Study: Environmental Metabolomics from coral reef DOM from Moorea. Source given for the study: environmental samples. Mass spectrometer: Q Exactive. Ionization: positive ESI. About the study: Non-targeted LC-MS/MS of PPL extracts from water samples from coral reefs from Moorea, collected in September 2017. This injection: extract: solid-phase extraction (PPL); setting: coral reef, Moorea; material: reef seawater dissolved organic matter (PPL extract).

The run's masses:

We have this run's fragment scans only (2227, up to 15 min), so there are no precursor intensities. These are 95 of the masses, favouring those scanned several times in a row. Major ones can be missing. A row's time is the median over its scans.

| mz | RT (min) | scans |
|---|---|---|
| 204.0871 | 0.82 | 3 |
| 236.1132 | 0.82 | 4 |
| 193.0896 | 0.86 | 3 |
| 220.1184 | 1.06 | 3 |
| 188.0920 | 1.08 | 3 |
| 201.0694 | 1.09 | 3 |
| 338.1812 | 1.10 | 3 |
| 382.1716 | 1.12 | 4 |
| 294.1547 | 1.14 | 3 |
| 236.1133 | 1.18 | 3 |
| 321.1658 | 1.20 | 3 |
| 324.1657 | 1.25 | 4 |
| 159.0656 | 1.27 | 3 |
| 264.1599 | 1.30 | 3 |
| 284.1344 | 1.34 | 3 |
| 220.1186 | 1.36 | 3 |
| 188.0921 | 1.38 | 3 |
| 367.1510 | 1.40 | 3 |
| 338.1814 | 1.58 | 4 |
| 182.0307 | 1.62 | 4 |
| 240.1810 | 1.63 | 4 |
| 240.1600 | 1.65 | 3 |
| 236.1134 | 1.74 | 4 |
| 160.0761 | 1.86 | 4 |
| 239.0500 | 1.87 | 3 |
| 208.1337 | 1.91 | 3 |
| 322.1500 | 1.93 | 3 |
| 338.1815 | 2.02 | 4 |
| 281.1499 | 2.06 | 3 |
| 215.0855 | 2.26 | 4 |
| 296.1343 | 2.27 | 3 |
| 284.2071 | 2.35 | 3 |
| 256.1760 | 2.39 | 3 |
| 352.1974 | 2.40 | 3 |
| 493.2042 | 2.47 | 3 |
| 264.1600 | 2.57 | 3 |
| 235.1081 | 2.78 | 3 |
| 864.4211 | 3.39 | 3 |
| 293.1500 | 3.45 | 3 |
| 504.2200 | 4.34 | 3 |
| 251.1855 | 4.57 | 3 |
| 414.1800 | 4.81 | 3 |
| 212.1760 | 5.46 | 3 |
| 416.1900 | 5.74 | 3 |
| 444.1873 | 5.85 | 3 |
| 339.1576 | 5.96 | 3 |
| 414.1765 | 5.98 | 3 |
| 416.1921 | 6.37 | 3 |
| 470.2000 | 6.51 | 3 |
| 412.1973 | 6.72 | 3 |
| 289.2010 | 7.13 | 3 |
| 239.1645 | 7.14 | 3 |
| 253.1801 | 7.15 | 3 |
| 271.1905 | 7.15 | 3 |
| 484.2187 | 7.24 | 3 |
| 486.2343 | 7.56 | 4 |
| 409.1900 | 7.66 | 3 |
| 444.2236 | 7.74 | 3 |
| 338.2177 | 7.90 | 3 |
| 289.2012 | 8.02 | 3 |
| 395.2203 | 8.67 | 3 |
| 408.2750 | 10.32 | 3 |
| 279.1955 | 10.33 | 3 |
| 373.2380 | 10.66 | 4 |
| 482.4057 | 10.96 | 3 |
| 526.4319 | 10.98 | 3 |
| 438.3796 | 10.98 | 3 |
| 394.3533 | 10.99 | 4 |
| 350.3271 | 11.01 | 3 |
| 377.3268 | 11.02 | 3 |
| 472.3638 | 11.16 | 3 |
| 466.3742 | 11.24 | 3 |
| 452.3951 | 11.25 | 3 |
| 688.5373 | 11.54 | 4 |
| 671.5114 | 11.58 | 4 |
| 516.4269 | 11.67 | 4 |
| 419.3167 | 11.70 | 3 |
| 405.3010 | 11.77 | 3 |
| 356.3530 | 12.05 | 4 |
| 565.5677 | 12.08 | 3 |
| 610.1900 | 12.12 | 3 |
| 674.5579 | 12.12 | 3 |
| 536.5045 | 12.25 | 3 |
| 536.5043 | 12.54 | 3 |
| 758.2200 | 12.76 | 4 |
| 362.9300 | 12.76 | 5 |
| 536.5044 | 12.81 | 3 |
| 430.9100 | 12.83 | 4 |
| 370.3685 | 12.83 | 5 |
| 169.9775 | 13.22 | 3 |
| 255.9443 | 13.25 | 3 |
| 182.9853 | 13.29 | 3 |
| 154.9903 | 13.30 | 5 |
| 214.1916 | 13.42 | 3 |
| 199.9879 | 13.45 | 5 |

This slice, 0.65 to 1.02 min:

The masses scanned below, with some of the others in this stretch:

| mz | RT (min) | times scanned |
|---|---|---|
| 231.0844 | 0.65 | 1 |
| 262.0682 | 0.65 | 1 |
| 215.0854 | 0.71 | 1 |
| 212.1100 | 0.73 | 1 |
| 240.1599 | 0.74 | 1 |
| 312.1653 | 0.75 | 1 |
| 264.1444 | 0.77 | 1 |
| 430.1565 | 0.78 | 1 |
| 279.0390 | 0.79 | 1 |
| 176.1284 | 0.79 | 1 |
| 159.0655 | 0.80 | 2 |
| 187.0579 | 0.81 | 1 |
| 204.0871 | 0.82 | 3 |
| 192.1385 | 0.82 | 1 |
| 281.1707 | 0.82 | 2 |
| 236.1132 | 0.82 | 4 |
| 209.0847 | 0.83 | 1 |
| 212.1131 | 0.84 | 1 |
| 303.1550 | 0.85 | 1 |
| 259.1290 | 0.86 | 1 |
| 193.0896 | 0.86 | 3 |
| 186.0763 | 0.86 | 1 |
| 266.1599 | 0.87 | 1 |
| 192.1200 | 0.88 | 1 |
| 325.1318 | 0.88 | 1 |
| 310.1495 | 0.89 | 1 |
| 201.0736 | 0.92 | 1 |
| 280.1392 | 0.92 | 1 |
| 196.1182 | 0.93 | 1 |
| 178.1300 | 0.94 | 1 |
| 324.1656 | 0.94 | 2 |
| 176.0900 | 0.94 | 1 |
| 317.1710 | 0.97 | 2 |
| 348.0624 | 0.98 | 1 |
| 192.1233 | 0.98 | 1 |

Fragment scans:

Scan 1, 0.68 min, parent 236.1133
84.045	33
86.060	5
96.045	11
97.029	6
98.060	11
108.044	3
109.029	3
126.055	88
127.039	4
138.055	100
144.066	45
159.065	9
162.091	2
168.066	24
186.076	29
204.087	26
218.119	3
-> [M+H]+ of C9H17NO6; probably Methyl 2-acetamido-2-deoxy-glucopyranoside, COC1OC(CO)C(O)C(O)C1NC(C)=O or a near isomer. Estimated probability 0.77. Class: Organooxygen compounds.
Assigned peaks:
84.045 C4H6NO+ (C5H12O5 lost)
86.060 C4H8NO+ (C5H10O5 lost)
96.045 C5H6NO+
97.029 C5H5O2+
98.060 C5H8NO+ (C4H10O5 lost)
126.055 C6H8NO2+
138.055 C7H8NO2+
144.066 C6H10NO3+ (C3H8O3 lost)
159.065 C7H11O4+ (C2H7NO2 lost)
168.066 C8H10NO3+
186.076 C8H12NO4+
204.087 C8H14NO5+ (CH4O lost)

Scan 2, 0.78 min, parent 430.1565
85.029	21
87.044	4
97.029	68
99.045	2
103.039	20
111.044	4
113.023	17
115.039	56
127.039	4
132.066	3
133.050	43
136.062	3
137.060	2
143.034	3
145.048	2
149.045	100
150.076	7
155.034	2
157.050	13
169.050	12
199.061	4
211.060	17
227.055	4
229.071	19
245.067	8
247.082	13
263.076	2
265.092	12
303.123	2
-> Ion C15H28NO13+, likely [M+NH4]+ of C15H24O13; structure open. Estimated probability 1.00.
Assigned peaks:
85.029 C4H5O2+
97.029 C5H5O2+
103.039 C4H7O3+
113.023 C5H5O3+
115.039 C5H7O3+
133.050 C5H9O4+
149.045 C5H9O5+
150.076 C5H12NO4+
157.050 C7H9O4+
169.050 C8H9O4+
211.060 C10H11O5+
229.071 C10H13O6+
247.082 C10H15O7+ (C5H13NO6 lost)
265.092 C10H17O8+ (C5H11NO5 lost)

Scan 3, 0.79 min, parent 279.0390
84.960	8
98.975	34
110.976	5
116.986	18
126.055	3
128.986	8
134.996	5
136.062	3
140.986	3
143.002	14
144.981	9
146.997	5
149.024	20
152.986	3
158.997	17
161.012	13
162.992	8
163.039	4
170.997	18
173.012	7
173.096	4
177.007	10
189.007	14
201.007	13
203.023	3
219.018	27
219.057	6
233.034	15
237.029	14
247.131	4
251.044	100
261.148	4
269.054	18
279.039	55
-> Likely calcium adduct ion: CaC8H15O8+. Estimated probability 0.87.

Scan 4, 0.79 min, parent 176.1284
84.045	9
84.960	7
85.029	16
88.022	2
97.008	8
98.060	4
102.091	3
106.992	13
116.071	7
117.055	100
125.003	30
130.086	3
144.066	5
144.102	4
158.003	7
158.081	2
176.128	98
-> Ion formula C8H18NO3+; adduct and structure open. Estimated probability 0.94.
Possible structures for C8H18NO3 [M]+ (probability):
[(2R)-2-hydroxy-4-methoxy-4-oxobutyl]-trimethylazanium, COC(=O)CC(O)C[N+](C)(C)C: 0.30
something else: 0.70
Assigned peaks:
84.045 C4H6NO+
85.029 C4H5O2+
116.071 C5H10NO2+ (C3H8O lost)
117.055 C5H9O3+ (C3H9N lost)
176.128 C8H18NO3+ precursor

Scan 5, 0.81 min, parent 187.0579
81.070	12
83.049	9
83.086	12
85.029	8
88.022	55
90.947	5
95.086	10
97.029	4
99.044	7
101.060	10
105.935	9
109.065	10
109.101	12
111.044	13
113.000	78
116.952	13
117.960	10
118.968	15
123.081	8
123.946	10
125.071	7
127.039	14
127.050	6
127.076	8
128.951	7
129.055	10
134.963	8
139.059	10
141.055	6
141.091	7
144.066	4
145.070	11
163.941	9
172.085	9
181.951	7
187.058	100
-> Ion formula probably C6H12NaO5+. A better scan would help confirm this.

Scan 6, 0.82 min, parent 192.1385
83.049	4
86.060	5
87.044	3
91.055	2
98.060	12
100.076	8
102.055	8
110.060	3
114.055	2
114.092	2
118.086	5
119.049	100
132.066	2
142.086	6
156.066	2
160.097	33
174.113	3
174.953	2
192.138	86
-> Likely DEET, CCN(CC)C(=O)c1cccc(C)c1 (C12H17NO, [M+H]+). Estimated probability 0.75.
Possible structures for C12H17NO [M+H]+ (probability):
DEET, CCN(CC)C(=O)c1cccc(C)c1: 0.75
N,N-diethyl-4-methylbenzamide, CCN(CC)C(=O)c1ccc(C)cc1: 0.05
something else: 0.20
Assigned peaks:
83.049 C5H7O+ (C7H11N lost)
86.060 C4H8NO+ (C8H10 lost)
98.060 C5H8NO+ (C7H10 lost)
100.076 C5H10NO+ (*C(=O)N(CC)CC)
119.049 C8H7O+ (*C(=O)c1cccc(C)c1)
192.138 C12H18NO+ precursor

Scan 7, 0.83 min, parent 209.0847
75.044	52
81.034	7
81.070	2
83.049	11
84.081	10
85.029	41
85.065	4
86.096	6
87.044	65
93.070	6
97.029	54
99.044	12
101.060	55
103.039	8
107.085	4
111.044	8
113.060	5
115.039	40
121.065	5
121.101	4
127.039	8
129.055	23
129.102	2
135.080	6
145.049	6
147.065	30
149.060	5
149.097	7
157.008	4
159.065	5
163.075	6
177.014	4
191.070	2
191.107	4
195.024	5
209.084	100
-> By mass alone: 147.065 C6H11O4+, 121.101 C9H13+, 107.085 C8H11+, 103.039 C4H7O3+, 101.060 C5H9O2+, 93.070 C7H9+, 87.044 C4H7O2+, 85.065 C5H9O+, 75.044 C3H7O2+.

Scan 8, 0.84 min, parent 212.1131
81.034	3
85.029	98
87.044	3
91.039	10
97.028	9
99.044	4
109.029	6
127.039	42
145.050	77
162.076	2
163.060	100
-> Tentatively Methyl beta-galactoside, COC1OC(CO)C(O)C(O)C1O or a related isomer (C7H14O6, [M+NH4]+). Estimated probability 0.51. Class: Organooxygen compounds.
Assigned peaks:
85.029 C4H5O2+
91.039 C3H7O3+ (C4H11NO3 lost)
97.028 C5H5O2+
109.029 C6H5O2+
127.039 C6H7O3+
145.050 C6H9O4+
163.060 C6H11O5+

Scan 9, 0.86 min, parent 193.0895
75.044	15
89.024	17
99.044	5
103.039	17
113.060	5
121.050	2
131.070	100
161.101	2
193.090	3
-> Ion C8H17O3S+, likely [M]+ of C8H17O3S; structure open. Estimated probability 0.74.
Possible structures for C8H17O3S [M]+ (probability):
COC(=O)C(O)CCC[S+](C)C (in silico): 0.12
COC(=O)C(CC[S+](C)C)OC (in silico): 0.03
something else: 0.85
Assigned peaks:
75.044 C3H7O2+ (C5H10OS lost)
89.024 C3H5O3+ (C5H12S lost)
99.044 C5H7O2+
103.039 C4H7O3+ (C4H10S lost)
113.060 C6H9O2+
131.070 C6H11O3+ (C2H6S lost)
193.090 C8H17O3S+ precursor

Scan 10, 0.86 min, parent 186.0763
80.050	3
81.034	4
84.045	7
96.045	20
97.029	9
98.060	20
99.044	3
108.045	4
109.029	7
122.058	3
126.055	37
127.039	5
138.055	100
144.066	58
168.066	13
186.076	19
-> Ion formula C8H12NO4+; adduct and structure open. Estimated probability 1.00. Class: Organooxygen compounds. May be an in-source fragment.
Assigned peaks:
84.045 C4H6NO+ (C4H6O3 lost)
96.045 C5H6NO+ (C3H6O3 lost)
97.029 C5H5O2+ (C3H7NO2 lost)
98.060 C5H8NO+ (C3H4O3 lost)
109.029 C6H5O2+ (C2H7NO2 lost)
126.055 C6H8NO2+ (C2H4O2 lost)
127.039 C6H7O3+ (C2H5NO lost)
138.055 C7H8NO2+ (CH4O2 lost)
144.066 C6H10NO3+ (C2H2O lost)
168.066 C8H10NO3+ (H2O lost)
186.076 C8H12NO4+ precursor

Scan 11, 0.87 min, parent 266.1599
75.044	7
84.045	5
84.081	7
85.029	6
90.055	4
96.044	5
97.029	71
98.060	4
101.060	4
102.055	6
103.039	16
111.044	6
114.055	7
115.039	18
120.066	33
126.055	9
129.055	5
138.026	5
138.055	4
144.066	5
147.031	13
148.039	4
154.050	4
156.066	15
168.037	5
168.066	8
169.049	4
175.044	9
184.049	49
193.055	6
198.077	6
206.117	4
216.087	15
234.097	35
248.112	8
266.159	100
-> Ion formula probably C11H24NO6+. Estimated probability 0.52.
Assigned peaks:
75.044 C3H7O2+ (C8H17NO4 lost)
84.045 C4H6NO+
84.081 C5H10N+ (C6H14O6 lost)
85.029 C4H5O2+
90.055 C3H8NO2+ (C8H16O4 lost)
96.044 C5H6NO+
97.029 C5H5O2+
98.060 C5H8NO+
101.060 C5H9O2+ (C6H15NO4 lost)
102.055 C4H8NO2+ (C7H16O4 lost)
103.039 C4H7O3+ (C7H17NO3 lost)
111.044 C6H7O2+
114.055 C5H8NO2+
115.039 C5H7O3+
120.066 C4H10NO3+ (C7H14O3 lost)
126.055 C6H8NO2+
129.055 C6H9O3+
138.055 C7H8NO2+
144.066 C6H10NO3+
168.066 C8H10NO3+
266.159 C11H24NO6+ precursor

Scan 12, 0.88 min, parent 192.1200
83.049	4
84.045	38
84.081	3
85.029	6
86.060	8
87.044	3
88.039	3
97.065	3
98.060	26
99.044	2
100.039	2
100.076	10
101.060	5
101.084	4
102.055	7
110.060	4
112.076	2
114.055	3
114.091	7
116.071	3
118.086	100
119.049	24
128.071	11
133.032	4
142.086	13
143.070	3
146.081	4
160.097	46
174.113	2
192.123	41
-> By mass alone: 118.086 C5H12NO2+.

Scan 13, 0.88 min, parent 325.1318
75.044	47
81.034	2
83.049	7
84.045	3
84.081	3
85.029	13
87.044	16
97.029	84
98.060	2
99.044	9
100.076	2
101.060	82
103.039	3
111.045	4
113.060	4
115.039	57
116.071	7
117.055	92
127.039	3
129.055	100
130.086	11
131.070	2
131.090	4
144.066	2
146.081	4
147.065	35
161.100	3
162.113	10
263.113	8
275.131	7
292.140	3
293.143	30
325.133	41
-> Ranked ion formulas (unconfirmed): C15H22N2O4P+, score 0.46; C16H22ClN2O3+, score 0.14. By mass alone: 147.065 C6H11O4+, 130.086 C6H12NO2+, 129.055 C6H9O3+, 117.055 C5H9O3+, 116.071 C5H10NO2+, 115.039 C5H7O3+, 101.060 C5H9O2+, 99.044 C5H7O2+, 97.029 C5H5O2+, 87.044 C4H7O2+, 85.029 C4H5O2+, 83.049 C5H7O+, 75.044 C3H7O2+.

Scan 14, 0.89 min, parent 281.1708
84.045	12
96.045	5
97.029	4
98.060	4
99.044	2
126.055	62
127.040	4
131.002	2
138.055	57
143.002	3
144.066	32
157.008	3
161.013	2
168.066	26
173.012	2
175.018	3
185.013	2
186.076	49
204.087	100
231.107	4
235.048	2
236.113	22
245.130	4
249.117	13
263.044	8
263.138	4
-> Ion C11H25N2O6+, likely [M+NH4]+ of C11H21NO6; structure open. Estimated probability 0.92. Class: Organooxygen compounds.
Possible structures for C11H21NO6 [M+NH4]+ (probability):
CC(=O)NC1C(OC(C)C)OC(CO)C(O)C1O: 0.41
CCCOC1OC(CO)C(O)C(O)C1NC(C)=O: 0.26
something else: 0.33
Assigned peaks:
84.045 C4H6NO+
96.045 C5H6NO+
98.060 C5H8NO+
126.055 C6H8NO2+
127.040 C6H7O3+
138.055 C7H8NO2+
144.066 C6H10NO3+
168.066 C8H10NO3+
186.076 C8H12NO4+
204.087 C8H14NO5+
236.113 C9H18NO6+ (C2H7N lost)

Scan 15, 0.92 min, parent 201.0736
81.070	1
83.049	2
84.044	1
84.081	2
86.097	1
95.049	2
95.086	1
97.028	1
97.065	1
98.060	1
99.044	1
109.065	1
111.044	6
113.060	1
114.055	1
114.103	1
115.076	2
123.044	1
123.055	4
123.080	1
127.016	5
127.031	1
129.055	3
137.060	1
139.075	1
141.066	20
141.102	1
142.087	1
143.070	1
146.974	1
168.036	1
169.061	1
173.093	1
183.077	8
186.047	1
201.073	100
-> Ion formula C7H14NaO5+; adduct and structure open. A better scan would help confirm this.

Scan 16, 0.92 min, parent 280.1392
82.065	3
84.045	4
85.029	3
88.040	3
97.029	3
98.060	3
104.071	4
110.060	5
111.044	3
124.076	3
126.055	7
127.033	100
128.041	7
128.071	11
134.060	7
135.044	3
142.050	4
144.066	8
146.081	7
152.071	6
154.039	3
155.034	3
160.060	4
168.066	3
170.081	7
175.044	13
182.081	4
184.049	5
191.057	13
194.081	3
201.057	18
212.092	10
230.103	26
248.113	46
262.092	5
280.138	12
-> Ion formula C11H22NO7+; adduct and structure open. A better scan would help confirm this. Some main peaks are unassigned, so the spectrum may be mixed.

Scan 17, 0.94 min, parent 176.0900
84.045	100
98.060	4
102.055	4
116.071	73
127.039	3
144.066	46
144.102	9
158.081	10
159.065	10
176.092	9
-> Ion C7H14NO4+, likely [M+H]+ of C7H13NO4; structure open. Estimated probability 0.91. Class: Carboxylic acids and derivatives.
Possible structures for C7H13NO4 [M+H]+ (probability):
dimethyl 2-aminopentanedioate, COC(=O)CCC(N)C(=O)OC: 0.37
something else: 0.63
Assigned peaks:
84.045 C4H6NO+ (C3H8O3 lost)
98.060 C5H8NO+ (C2H6O3 lost)
102.055 C4H8NO2+ (C3H6O2 lost)
116.071 C5H10NO2+ (C2H4O2 lost)
144.066 C6H10NO3+ (CH4O lost)
158.081 C7H12NO3+ (H2O lost)
159.065 C7H11O4+ (NH3 lost)
176.092 C7H14NO4+ precursor

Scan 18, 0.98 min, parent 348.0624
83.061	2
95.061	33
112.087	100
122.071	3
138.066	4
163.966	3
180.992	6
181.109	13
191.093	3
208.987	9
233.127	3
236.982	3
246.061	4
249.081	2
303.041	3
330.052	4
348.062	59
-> Ranked ion formulas (unconfirmed): C10H16N5O5P2+, score 0.21. By mass alone: 112.087 C5H10N3+, 95.061 C5H7N2+.

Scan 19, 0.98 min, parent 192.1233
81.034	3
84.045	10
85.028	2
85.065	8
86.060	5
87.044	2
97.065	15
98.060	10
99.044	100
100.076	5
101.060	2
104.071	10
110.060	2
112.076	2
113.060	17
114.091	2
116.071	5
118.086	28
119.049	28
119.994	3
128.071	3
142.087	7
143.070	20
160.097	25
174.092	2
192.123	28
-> Ion formula C8H18NO4+; adduct and structure open. Estimated probability 0.99.
Assigned peaks:
84.045 C4H6NO+
85.065 C5H9O+ (C3H9NO3 lost)
86.060 C4H8NO+ (C4H10O3 lost)
97.065 C6H9O+
98.060 C5H8NO+
99.044 C5H7O2+
100.076 C5H10NO+ (C3H8O3 lost)
104.071 C4H10NO2+ (C4H8O2 lost)
113.060 C6H9O2+
116.071 C5H10NO2+ (C3H8O2 lost)
118.086 C5H12NO2+ (C3H6O2 lost)
142.087 C7H12NO2+
143.070 C7H11O3+
160.097 C7H14NO3+ (CH4O lost)
192.123 C8H18NO4+ precursor

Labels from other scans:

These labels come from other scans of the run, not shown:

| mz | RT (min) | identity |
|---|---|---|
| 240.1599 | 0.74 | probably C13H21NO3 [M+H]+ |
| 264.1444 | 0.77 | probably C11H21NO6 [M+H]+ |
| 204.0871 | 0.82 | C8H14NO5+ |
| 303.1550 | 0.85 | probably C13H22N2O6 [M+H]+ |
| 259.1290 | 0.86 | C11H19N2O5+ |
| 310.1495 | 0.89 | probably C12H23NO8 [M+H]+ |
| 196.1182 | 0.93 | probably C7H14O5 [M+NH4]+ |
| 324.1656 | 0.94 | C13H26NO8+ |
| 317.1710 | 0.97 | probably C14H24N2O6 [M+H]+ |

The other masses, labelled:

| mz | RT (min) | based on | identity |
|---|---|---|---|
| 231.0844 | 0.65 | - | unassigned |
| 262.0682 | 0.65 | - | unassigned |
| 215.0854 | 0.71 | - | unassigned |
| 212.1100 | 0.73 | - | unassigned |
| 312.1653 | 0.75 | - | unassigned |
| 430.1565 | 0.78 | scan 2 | probably C15H24O13 [M+NH4]+ |
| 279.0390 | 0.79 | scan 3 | probably a calcium adduct ion |
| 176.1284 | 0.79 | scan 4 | C8H18NO3+ |
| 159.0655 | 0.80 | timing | probably [M+H-2H2O]+ of the molecule that gives 212.1131 (tentatively Methyl beta-galactoside or an isomer) |
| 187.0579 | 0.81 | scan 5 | tentatively C6H12NaO5+ |
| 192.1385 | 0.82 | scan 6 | likely DEET, C12H17NO [M+H]+ |
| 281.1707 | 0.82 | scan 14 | probably C11H21NO6 [M+NH4]+ |
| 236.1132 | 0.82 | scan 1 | likely Methyl 2-acetamido-2-deoxy-glucopyranoside or an isomer, C9H17NO6 [M+H]+ |
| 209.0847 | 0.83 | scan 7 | unassigned |
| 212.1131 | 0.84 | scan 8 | tentatively Methyl beta-galactoside or an isomer, C7H14O6 [M+NH4]+ |
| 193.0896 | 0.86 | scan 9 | probably C8H17O3S [M]+ |
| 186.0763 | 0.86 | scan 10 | C8H12NO4+ |
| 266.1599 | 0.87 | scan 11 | tentatively C11H24NO6+ |
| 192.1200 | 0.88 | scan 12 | unassigned |
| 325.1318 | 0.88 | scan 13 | unassigned |
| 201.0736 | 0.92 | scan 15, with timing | probably [M+Na]+ of the molecule that gives 196.1182 (C7H14O5) |
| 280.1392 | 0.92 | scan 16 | probably C11H22NO7+ (the spectrum may be mixed) |
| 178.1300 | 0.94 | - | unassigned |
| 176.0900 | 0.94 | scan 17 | probably C7H13NO4 [M+H]+ |
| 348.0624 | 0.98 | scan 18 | unassigned |
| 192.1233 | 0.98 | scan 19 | C8H18NO4+ |

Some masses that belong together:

- At 0.84 min, 2 masses probably come from one molecule, tentatively Methyl beta-galactoside or an isomer (C7H14O6): 212.1131 [M+NH4]+ and 159.0655 [M+H-2H2O]+.
- At 0.93 min, 2 masses probably come from one molecule, C7H14O5: 196.1182 [M+NH4]+ and 201.0736 [M+Na]+.